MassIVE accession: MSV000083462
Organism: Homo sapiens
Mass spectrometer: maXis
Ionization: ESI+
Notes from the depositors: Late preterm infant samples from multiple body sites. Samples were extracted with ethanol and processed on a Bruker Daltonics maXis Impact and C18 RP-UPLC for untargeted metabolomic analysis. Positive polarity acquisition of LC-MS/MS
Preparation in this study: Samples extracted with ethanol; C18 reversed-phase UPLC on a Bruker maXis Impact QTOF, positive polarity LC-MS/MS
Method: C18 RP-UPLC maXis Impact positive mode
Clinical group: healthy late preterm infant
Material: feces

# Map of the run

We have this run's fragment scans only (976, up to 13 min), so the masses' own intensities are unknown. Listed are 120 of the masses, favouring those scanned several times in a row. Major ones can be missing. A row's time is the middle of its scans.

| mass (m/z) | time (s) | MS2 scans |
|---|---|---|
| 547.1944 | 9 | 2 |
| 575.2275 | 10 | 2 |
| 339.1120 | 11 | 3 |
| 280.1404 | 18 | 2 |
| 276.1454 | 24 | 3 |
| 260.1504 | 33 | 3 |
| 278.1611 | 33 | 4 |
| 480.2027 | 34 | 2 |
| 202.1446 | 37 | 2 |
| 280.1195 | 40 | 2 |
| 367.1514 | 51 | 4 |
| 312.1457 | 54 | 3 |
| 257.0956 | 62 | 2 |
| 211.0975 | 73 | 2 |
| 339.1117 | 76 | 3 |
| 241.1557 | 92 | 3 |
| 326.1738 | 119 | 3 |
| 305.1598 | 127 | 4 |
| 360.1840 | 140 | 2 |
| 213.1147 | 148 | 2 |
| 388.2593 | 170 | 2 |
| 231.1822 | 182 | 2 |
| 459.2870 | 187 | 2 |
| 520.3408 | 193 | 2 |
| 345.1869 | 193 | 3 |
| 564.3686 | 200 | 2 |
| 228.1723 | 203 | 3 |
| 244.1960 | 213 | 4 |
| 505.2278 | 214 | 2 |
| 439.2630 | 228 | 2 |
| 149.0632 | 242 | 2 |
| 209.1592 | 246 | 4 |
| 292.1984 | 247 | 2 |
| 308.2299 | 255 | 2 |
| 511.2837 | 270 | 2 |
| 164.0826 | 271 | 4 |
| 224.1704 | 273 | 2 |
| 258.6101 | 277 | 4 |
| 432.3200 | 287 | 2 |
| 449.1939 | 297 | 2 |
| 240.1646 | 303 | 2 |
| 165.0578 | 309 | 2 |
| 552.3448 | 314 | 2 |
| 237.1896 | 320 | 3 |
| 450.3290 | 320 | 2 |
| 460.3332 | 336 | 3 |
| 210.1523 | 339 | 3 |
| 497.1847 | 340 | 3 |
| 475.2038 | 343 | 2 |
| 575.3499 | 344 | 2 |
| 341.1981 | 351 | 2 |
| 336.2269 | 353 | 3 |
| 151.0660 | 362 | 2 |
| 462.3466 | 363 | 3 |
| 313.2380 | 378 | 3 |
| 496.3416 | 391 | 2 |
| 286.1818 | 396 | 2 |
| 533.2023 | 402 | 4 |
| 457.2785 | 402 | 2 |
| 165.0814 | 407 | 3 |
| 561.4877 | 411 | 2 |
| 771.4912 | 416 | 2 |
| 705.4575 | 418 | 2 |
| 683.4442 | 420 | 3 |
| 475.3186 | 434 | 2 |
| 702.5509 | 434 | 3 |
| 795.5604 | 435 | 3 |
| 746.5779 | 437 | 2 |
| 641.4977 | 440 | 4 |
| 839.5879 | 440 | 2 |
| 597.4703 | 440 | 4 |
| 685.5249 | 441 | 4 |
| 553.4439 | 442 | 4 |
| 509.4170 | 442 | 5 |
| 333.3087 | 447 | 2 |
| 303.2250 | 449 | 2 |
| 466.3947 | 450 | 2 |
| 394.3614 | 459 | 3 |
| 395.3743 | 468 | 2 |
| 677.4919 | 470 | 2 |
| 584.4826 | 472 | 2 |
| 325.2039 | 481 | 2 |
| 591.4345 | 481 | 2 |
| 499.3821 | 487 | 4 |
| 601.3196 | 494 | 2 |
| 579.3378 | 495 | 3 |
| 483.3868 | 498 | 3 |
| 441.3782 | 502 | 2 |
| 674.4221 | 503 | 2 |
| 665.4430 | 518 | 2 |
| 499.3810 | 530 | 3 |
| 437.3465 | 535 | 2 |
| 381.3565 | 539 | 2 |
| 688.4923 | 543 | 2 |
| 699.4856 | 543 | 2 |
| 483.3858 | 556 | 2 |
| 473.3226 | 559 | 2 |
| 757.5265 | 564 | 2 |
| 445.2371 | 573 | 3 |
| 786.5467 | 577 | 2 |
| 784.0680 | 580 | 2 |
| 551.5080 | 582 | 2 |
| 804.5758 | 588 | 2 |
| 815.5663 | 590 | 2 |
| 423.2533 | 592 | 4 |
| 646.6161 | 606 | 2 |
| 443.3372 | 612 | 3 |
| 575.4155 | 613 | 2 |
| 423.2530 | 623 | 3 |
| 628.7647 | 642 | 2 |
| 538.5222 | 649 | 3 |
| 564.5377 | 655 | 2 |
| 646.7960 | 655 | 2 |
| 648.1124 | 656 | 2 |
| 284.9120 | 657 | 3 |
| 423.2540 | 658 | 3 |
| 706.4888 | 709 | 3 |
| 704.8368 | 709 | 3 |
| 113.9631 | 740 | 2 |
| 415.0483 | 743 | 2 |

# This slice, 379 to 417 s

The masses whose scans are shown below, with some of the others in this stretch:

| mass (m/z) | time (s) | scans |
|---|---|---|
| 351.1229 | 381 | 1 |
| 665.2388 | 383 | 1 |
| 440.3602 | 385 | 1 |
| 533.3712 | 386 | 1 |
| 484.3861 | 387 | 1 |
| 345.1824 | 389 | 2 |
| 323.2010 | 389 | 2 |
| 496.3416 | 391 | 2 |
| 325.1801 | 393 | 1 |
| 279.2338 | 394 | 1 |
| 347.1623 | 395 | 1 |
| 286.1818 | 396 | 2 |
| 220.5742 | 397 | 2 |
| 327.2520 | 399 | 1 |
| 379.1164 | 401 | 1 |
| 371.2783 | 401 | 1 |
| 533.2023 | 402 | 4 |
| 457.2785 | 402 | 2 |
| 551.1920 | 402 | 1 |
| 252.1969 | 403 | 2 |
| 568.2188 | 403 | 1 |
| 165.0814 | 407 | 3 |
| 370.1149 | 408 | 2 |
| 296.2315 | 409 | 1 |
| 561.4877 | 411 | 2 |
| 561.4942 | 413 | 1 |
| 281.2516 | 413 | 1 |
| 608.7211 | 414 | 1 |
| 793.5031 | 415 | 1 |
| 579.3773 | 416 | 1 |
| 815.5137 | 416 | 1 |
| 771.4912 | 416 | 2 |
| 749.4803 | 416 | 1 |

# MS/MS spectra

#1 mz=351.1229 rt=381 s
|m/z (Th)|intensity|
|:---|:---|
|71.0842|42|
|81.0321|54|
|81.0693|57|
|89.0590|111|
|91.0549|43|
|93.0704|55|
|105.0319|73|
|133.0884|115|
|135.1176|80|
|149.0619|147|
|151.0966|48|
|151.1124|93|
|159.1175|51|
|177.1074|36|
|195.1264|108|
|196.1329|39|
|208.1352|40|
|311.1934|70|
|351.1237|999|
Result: The ion is C21H19O5+. A better scan would help confirm this.

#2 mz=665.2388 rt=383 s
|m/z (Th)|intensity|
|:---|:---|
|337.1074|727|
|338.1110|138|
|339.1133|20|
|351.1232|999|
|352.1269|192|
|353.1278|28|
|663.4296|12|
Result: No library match. Candidate ion formulas, none certain: C32H42O13P+, score 0.16.

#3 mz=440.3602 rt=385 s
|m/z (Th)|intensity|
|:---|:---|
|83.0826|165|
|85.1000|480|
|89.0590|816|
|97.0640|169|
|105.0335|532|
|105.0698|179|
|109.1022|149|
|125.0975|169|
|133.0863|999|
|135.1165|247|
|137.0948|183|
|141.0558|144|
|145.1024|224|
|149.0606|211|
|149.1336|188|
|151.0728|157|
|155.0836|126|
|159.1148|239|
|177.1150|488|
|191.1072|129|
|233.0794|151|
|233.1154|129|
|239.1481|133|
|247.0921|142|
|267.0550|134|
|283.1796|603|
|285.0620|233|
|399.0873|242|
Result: Best ion formula, uncertain: C22H50NO7+.
Peaks:
- 89.0590: C4H9O2+
- 97.0640: C6H9O+
- 105.0335: C7H5O+
- 105.0698: C8H9+
- 109.1022: C8H13+
- 125.0975: C8H13O+
- 133.0863: C6H13O3+
- 135.1165: C10H15+
- 141.0558: C7H9O3+
- 145.1024: C11H13+
- 149.0606: C9H9O2+
- 149.1336: C11H17+
- 177.1150: C11H15NO+•
- 191.1072: C12H15O2+
- 239.1481: C10H23O6+

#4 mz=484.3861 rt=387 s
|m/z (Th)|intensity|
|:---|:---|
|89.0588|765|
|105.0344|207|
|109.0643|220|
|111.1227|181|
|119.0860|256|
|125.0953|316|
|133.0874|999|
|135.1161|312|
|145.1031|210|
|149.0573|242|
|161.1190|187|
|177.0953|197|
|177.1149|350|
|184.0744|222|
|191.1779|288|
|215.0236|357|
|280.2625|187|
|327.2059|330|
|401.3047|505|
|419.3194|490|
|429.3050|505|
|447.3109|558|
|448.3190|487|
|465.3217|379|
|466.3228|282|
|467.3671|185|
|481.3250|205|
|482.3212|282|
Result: Best ion formula, uncertain: C24H54NO8+. A better scan would help confirm this.

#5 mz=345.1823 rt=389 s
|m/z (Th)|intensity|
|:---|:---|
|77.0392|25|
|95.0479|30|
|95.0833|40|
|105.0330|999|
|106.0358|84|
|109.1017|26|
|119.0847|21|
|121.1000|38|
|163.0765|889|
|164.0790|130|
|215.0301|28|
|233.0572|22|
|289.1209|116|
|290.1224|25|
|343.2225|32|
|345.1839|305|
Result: Likely formula C15H31O5P ([M+Na]+, ion C15H31NaO5P+). Class: Organic phosphonic acids and derivatives. A better scan would help confirm this.
Possible structures for C15H31O5P [M+Na]+ (probability):
- butyl 3-dibutoxyphosphorylpropanoate, CCCCOC(=O)CCP(=O)(OCCCC)OCCCC (0.33)
- butyl 2-dibutoxyphosphorylpropanoate, CCCCOC(=O)C(C)P(=O)(OCCCC)OCCCC (0.05)
- something else (0.62)
Peaks:
- 105.0330: C7H5O+
- 163.0765: C10H11O2+
- 345.1839: precursor

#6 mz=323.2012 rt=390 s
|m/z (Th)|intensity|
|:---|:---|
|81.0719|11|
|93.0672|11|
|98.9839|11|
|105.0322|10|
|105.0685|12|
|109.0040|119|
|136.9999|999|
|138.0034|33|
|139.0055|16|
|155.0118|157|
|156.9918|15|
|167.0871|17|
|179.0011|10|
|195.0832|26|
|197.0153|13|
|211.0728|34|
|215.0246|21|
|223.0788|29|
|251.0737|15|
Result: Elutes with scan 5, and together they fit one molecule, C15H31O5P, as [M+Na]+ there and [M+H]+ here. [M+H]+ of C15H31O5P, probably butyl 3-dibutoxyphosphorylpropanoate, CCCCOC(=O)CCP(=O)(OCCCC)OCCCC. Class: Organic phosphonic acids and derivatives.
Possible structures for C15H31O5P [M+H]+ (probability):
- butyl 3-dibutoxyphosphorylpropanoate, CCCCOC(=O)CCP(=O)(OCCCC)OCCCC (0.71)
- something else (0.29)
Peaks:
- 109.0040: C2H6O3P+
- 136.9999: C3H6O4P+

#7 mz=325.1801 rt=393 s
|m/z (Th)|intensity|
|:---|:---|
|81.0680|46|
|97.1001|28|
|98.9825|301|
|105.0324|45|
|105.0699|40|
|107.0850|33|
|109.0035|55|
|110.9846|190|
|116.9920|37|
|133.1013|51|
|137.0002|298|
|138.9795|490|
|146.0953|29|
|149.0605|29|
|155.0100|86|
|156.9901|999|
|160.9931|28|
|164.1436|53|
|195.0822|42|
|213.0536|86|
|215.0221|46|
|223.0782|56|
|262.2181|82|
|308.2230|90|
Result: Likely formula C14H29O6P ([M+H]+, ion C14H30O6P+).
Possible structures for C14H29O6P [M+H]+ (probability):
- CCCCOC(=O)COP(=O)(OCCCC)OCCCC (in silico) (0.10)
- something else (0.90)
Peaks:
- 105.0324: C7H5O+
- 110.9846: CH4O4P+
- 133.1013: C10H13+
- 137.0002: C3H6O4P+
- 138.9795: C2H4O5P+
- 155.0100: C3H8O5P+
- 156.9901: C2H6O6P+
- 213.0536: C6H14O6P+

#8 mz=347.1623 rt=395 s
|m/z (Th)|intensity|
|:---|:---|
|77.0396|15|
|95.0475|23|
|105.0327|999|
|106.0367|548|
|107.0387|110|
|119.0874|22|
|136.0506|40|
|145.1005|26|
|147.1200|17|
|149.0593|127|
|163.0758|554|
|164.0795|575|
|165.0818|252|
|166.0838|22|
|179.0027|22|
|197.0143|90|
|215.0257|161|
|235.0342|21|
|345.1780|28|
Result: Comes out with scan 7, and the two masses fit one molecule, C14H29O6P, as [M+H]+ there and [M+Na]+ here. The ion is then C14H29NaO6P+.
Peaks:
- 105.0327: C7H5O+
- 149.0593: C9H9O2+
- 163.0758: C10H11O2+

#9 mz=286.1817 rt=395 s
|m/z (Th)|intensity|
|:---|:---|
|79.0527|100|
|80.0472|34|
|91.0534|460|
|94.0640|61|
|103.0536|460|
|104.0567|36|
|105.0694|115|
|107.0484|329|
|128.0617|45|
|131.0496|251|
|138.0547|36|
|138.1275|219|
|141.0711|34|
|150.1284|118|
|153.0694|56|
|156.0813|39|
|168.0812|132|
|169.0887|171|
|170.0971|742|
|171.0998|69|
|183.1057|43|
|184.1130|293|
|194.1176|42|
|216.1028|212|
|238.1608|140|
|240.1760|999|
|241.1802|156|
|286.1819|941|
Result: Tentatively 2-(2-pentylpyrrol-1-yl)-3-phenylpropanoic acid, CCCCCc1cccn1C(Cc1ccccc1)C(=O)O (C18H23NO2, [M+H]+).
Possible structures for C18H23NO2 [M+H]+ (probability):
- 2-(2-pentylpyrrol-1-yl)-3-phenylpropanoic acid, CCCCCc1cccn1C(Cc1ccccc1)C(=O)O (0.62)
- something else (0.38)
Peaks:
- 91.0534: C7H7+
- 94.0640: C6H8N+
- 103.0536: C8H7+
- 105.0694: C8H9+
- 107.0484: C7H7O+
- 131.0496: C9H7O+
- 138.1275: C9H16N+
- 150.1284: C10H16N+
- 153.0694: C12H9+
- 168.0812: C12H10N+
- 169.0887: C12H11N+•
- 170.0971: C12H12N+
- 184.1130: C13H14N+
- 194.1176: C11H16NO2+ loss of C7H8
- 216.1028: C13H14NO2+ loss of C5H10
- 238.1608: C17H20N+ loss of CH4O2
- 240.1760: C17H22N+ loss of CH2O2
- 286.1819: precursor

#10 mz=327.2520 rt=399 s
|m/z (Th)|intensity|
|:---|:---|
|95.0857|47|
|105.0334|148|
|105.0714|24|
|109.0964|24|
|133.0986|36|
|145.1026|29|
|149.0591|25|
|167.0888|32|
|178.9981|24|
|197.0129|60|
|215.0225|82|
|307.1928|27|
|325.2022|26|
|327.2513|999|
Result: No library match. No confident formula. By mass alone: 95.0857 C7H11+.

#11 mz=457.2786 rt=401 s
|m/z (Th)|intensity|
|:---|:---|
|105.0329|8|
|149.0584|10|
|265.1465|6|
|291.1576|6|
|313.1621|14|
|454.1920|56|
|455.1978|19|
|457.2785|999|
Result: The ion is C22H42NaO8+.

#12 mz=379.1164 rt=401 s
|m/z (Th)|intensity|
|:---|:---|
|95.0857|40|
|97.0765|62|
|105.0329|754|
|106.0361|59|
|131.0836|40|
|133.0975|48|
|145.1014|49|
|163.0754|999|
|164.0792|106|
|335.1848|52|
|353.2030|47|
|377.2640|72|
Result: Likely formula C20H20O6 ([M+Na]+, ion C20H20NaO6+). Class: Benzene and substituted derivatives.
Possible structures for C20H20O6 [M+Na]+ (probability):
- CC(COC(=O)C(C)OC(=O)c1ccccc1)OC(=O)c1ccccc1 (in silico) (0.06)
- CC(COC(=O)c1ccccc1)OC(=O)C(C)OC(=O)c1ccccc1 (in silico) (0.04)
- something else (0.90)
Peaks:
- 95.0857: C7H11+
- 105.0329: C7H5O+
- 145.1014: C11H13+
- 163.0754: C10H11O2+

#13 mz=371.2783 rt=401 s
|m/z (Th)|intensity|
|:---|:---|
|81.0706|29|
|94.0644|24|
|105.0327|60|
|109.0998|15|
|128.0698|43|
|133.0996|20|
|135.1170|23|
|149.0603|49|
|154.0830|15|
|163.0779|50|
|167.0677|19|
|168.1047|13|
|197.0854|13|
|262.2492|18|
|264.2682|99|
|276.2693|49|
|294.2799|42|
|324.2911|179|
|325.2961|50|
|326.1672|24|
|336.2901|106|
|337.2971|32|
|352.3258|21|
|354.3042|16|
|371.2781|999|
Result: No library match. No confident formula. By mass alone: 135.1170 C10H15+, 81.0706 C6H9+.

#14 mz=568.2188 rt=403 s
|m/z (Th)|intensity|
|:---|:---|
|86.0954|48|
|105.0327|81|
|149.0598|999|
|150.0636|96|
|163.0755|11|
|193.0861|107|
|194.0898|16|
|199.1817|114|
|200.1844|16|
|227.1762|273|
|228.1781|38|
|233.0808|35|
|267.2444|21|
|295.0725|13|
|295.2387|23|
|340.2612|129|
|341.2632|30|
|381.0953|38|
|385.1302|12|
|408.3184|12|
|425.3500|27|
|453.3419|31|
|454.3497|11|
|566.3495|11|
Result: Likely formula C30H30O10 ([M+NH4]+, ion C30H34NO10+). Class: Benzene and substituted derivatives. A better scan would help confirm this.
Possible structures for C30H30O10 [M+NH4]+ (probability):
- O=C(OCCOCCOC(=O)c1ccccc1C(=O)OCCOCCOC(=O)c1ccccc1)c1ccccc1 (in silico) (0.14)
- O=C(OCCOCCOC(=O)c1ccc(C(=O)OCCOCCOC(=O)c2ccccc2)cc1)c1ccccc1 (in silico) (0.05)
- something else (0.81)
Peaks:
- 105.0327: C7H5O+
- 149.0598: C9H9O2+
- 193.0861: C11H13O3+

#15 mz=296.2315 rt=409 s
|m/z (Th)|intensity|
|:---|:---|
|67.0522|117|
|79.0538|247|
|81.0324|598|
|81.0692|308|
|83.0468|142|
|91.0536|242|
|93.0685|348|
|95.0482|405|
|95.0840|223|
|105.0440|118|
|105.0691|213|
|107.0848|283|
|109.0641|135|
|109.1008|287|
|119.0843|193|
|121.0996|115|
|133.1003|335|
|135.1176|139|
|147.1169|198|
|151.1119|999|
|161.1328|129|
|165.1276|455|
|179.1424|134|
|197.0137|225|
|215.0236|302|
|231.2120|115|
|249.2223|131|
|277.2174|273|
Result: Tentatively the lipid FA 18:3;O (C18H30O3, [M+H]+). What was isolated is the M+1 isotope of that ion.

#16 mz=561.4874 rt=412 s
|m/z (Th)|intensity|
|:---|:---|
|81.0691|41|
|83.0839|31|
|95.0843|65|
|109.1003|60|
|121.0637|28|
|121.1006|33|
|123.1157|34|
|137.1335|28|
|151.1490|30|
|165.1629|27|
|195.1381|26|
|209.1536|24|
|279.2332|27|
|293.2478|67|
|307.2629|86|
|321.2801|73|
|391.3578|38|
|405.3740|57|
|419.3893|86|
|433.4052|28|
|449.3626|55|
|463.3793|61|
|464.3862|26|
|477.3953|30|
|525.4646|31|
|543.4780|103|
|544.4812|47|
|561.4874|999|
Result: Best ion formula, uncertain: C36H65O4+. A better scan would help confirm this.
Peaks:
- 81.0691: C6H9+
- 109.1003: C8H13+
- 121.1006: C9H13+
- 123.1157: C9H15+
- 137.1335: C10H17+
- 151.1490: C11H19+
- 165.1629: C12H21+
- 195.1381: C12H19O2+
- 209.1536: C13H21O2+
- 279.2332: C18H31O2+
- 293.2478: C19H33O2+
- 307.2629: C20H35O2+
- 321.2801: C21H37O2+
- 391.3578: C26H47O2+
- 405.3740: C27H49O2+
- 419.3893: C28H51O2+
- 433.4052: C29H53O2+
- 449.3626: C28H49O4+
- 463.3793: C29H51O4+ loss of C7H14
- 464.3862: C29H52O4+•
- 477.3953: C30H53O4+ loss of C6H12
- 525.4646: C36H61O2+ loss of 2 H2O
- 543.4780: C36H63O3+ loss of H2O
- 561.4874: precursor

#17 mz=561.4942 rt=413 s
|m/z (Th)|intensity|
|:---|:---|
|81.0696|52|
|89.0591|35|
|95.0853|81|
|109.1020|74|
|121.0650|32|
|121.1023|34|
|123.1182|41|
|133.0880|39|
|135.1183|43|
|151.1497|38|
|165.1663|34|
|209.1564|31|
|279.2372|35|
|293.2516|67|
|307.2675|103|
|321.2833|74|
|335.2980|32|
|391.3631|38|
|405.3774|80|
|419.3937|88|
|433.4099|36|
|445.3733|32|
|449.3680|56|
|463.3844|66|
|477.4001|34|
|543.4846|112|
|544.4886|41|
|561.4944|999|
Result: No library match. No confident formula. Losses from the precursor: H2O to 543.4846. By mass alone: 135.1183 C10H15+, 123.1182 C9H15+, 121.1023 C9H13+, 109.1020 C8H13+, 95.0853 C7H11+, 89.0591 C4H9O2+, 81.0696 C6H9+.

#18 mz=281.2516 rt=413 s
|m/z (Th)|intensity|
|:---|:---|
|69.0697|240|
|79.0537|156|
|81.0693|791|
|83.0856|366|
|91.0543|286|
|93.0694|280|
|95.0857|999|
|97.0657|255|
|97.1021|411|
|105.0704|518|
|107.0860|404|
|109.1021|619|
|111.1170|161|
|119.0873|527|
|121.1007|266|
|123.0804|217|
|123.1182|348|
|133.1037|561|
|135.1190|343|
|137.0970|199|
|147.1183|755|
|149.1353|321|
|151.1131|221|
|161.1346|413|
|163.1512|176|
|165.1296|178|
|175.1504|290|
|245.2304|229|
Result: Best ion formula, uncertain: C18H33O2+.
Peaks:
- 69.0697: C5H9+
- 79.0537: C6H7+
- 81.0693: C6H9+
- 83.0856: C6H11+
- 91.0543: C7H7+
- 93.0694: C7H9+
- 95.0857: C7H11+
- 97.0657: C6H9O+
- 97.1021: C7H13+
- 105.0704: C8H9+
- 107.0860: C8H11+
- 109.1021: C8H13+
- 111.1170: C8H15+
- 121.1007: C9H13+
- 123.0804: C8H11O+
- 123.1182: C9H15+
- 137.0970: C9H13O+
- 151.1131: C10H15O+

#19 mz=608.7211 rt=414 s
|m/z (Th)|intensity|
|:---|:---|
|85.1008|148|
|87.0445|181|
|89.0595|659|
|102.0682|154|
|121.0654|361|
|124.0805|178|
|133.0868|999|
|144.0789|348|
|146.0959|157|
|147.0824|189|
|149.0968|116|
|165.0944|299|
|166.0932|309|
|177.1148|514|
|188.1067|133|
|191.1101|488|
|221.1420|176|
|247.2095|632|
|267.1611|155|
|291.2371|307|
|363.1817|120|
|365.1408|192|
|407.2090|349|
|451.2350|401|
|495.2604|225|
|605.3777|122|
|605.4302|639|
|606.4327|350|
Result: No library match. No confident formula. By mass alone: 133.0868 C6H13O3+, 89.0595 C4H9O2+, 87.0445 C4H7O2+, 85.1008 C6H13+.

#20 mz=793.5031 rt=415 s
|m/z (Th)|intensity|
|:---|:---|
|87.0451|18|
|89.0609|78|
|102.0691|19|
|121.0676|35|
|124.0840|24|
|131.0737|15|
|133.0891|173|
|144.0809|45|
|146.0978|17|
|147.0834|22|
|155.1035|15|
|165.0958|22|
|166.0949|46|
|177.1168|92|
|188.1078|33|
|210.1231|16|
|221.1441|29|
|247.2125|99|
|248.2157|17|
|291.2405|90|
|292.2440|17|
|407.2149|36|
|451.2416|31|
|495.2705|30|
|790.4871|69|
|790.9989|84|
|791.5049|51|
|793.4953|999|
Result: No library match. No confident formula. By mass alone: 146.0978 C10H12N+, 144.0809 C10H10N+, 89.0609 C4H9O2+, 87.0451 C4H7O2+.

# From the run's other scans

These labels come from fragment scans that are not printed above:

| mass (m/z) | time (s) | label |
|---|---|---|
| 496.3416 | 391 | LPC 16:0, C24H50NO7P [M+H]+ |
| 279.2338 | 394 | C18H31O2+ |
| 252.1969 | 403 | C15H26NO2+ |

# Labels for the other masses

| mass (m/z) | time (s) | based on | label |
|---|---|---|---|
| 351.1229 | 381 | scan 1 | probably C21H19O5+ |
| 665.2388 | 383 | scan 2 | not assigned |
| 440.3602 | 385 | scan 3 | tentatively C22H50NO7+ |
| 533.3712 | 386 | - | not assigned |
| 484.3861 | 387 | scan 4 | tentatively C24H54NO8+ |
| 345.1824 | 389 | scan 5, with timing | probably [M+Na]+ of the molecule that gives 323.2010 (likely butyl 3-dibutoxyphosphorylpropanoate), usually a lab contaminant |
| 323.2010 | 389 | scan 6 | likely butyl 3-dibutoxyphosphorylpropanoate, C15H31O5P [M+H]+, usually a lab contaminant |
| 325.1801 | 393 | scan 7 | probably C14H29O6P [M+H]+ |
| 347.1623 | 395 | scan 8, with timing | probably [M+Na]+ of the molecule that gives 325.1801 (C14H29O6P) |
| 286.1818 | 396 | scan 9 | tentatively 2-(2-pentylpyrrol-1-yl)-3-phenylpropanoic acid, C18H23NO2 [M+H]+ |
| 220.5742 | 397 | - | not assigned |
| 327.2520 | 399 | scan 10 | not assigned |
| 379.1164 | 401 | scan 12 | probably C20H20O6 [M+Na]+ |
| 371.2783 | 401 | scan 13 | not assigned |
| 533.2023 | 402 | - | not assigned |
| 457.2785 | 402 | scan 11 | probably C22H42NaO8+ |
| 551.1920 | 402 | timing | probably [M+H]+ of the molecule that gives 568.2188 (C30H30O10) |
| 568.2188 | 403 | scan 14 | probably C30H30O10 [M+NH4]+ |
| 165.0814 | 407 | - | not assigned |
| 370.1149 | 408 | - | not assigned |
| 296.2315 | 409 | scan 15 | perhaps an isotope peak of C18H31O3+ |
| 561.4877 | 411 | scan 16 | tentatively C36H65O4+ |
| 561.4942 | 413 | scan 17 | not assigned |
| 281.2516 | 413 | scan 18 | tentatively C18H33O2+ |
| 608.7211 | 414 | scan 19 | not assigned |
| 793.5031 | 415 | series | likely an ethoxylated polymer, in a series 44.026 Da apart in neutral mass |
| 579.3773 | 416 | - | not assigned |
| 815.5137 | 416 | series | likely an ethoxylated polymer, in a series 44.026 Da apart in neutral mass |
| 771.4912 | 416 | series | likely an ethoxylated polymer, in a series 44.026 Da apart in neutral mass |
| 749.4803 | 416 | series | likely an ethoxylated polymer, in a series 44.026 Da apart in neutral mass |

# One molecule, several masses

- At 389 s, 2 masses probably come from one molecule, likely butyl 3-dibutoxyphosphorylpropanoate (C15H31O5P), usually a lab contaminant: 323.2010 [M+H]+ and 345.1824 [M+Na]+.
- At 393 s, 2 masses probably come from one molecule, C14H29O6P: 325.1801 [M+H]+ and 347.1623 [M+Na]+.
- At 403 s, 2 masses probably come from one molecule, C30H30O10: 568.2188 [M+NH4]+ and 551.1920 [M+H]+.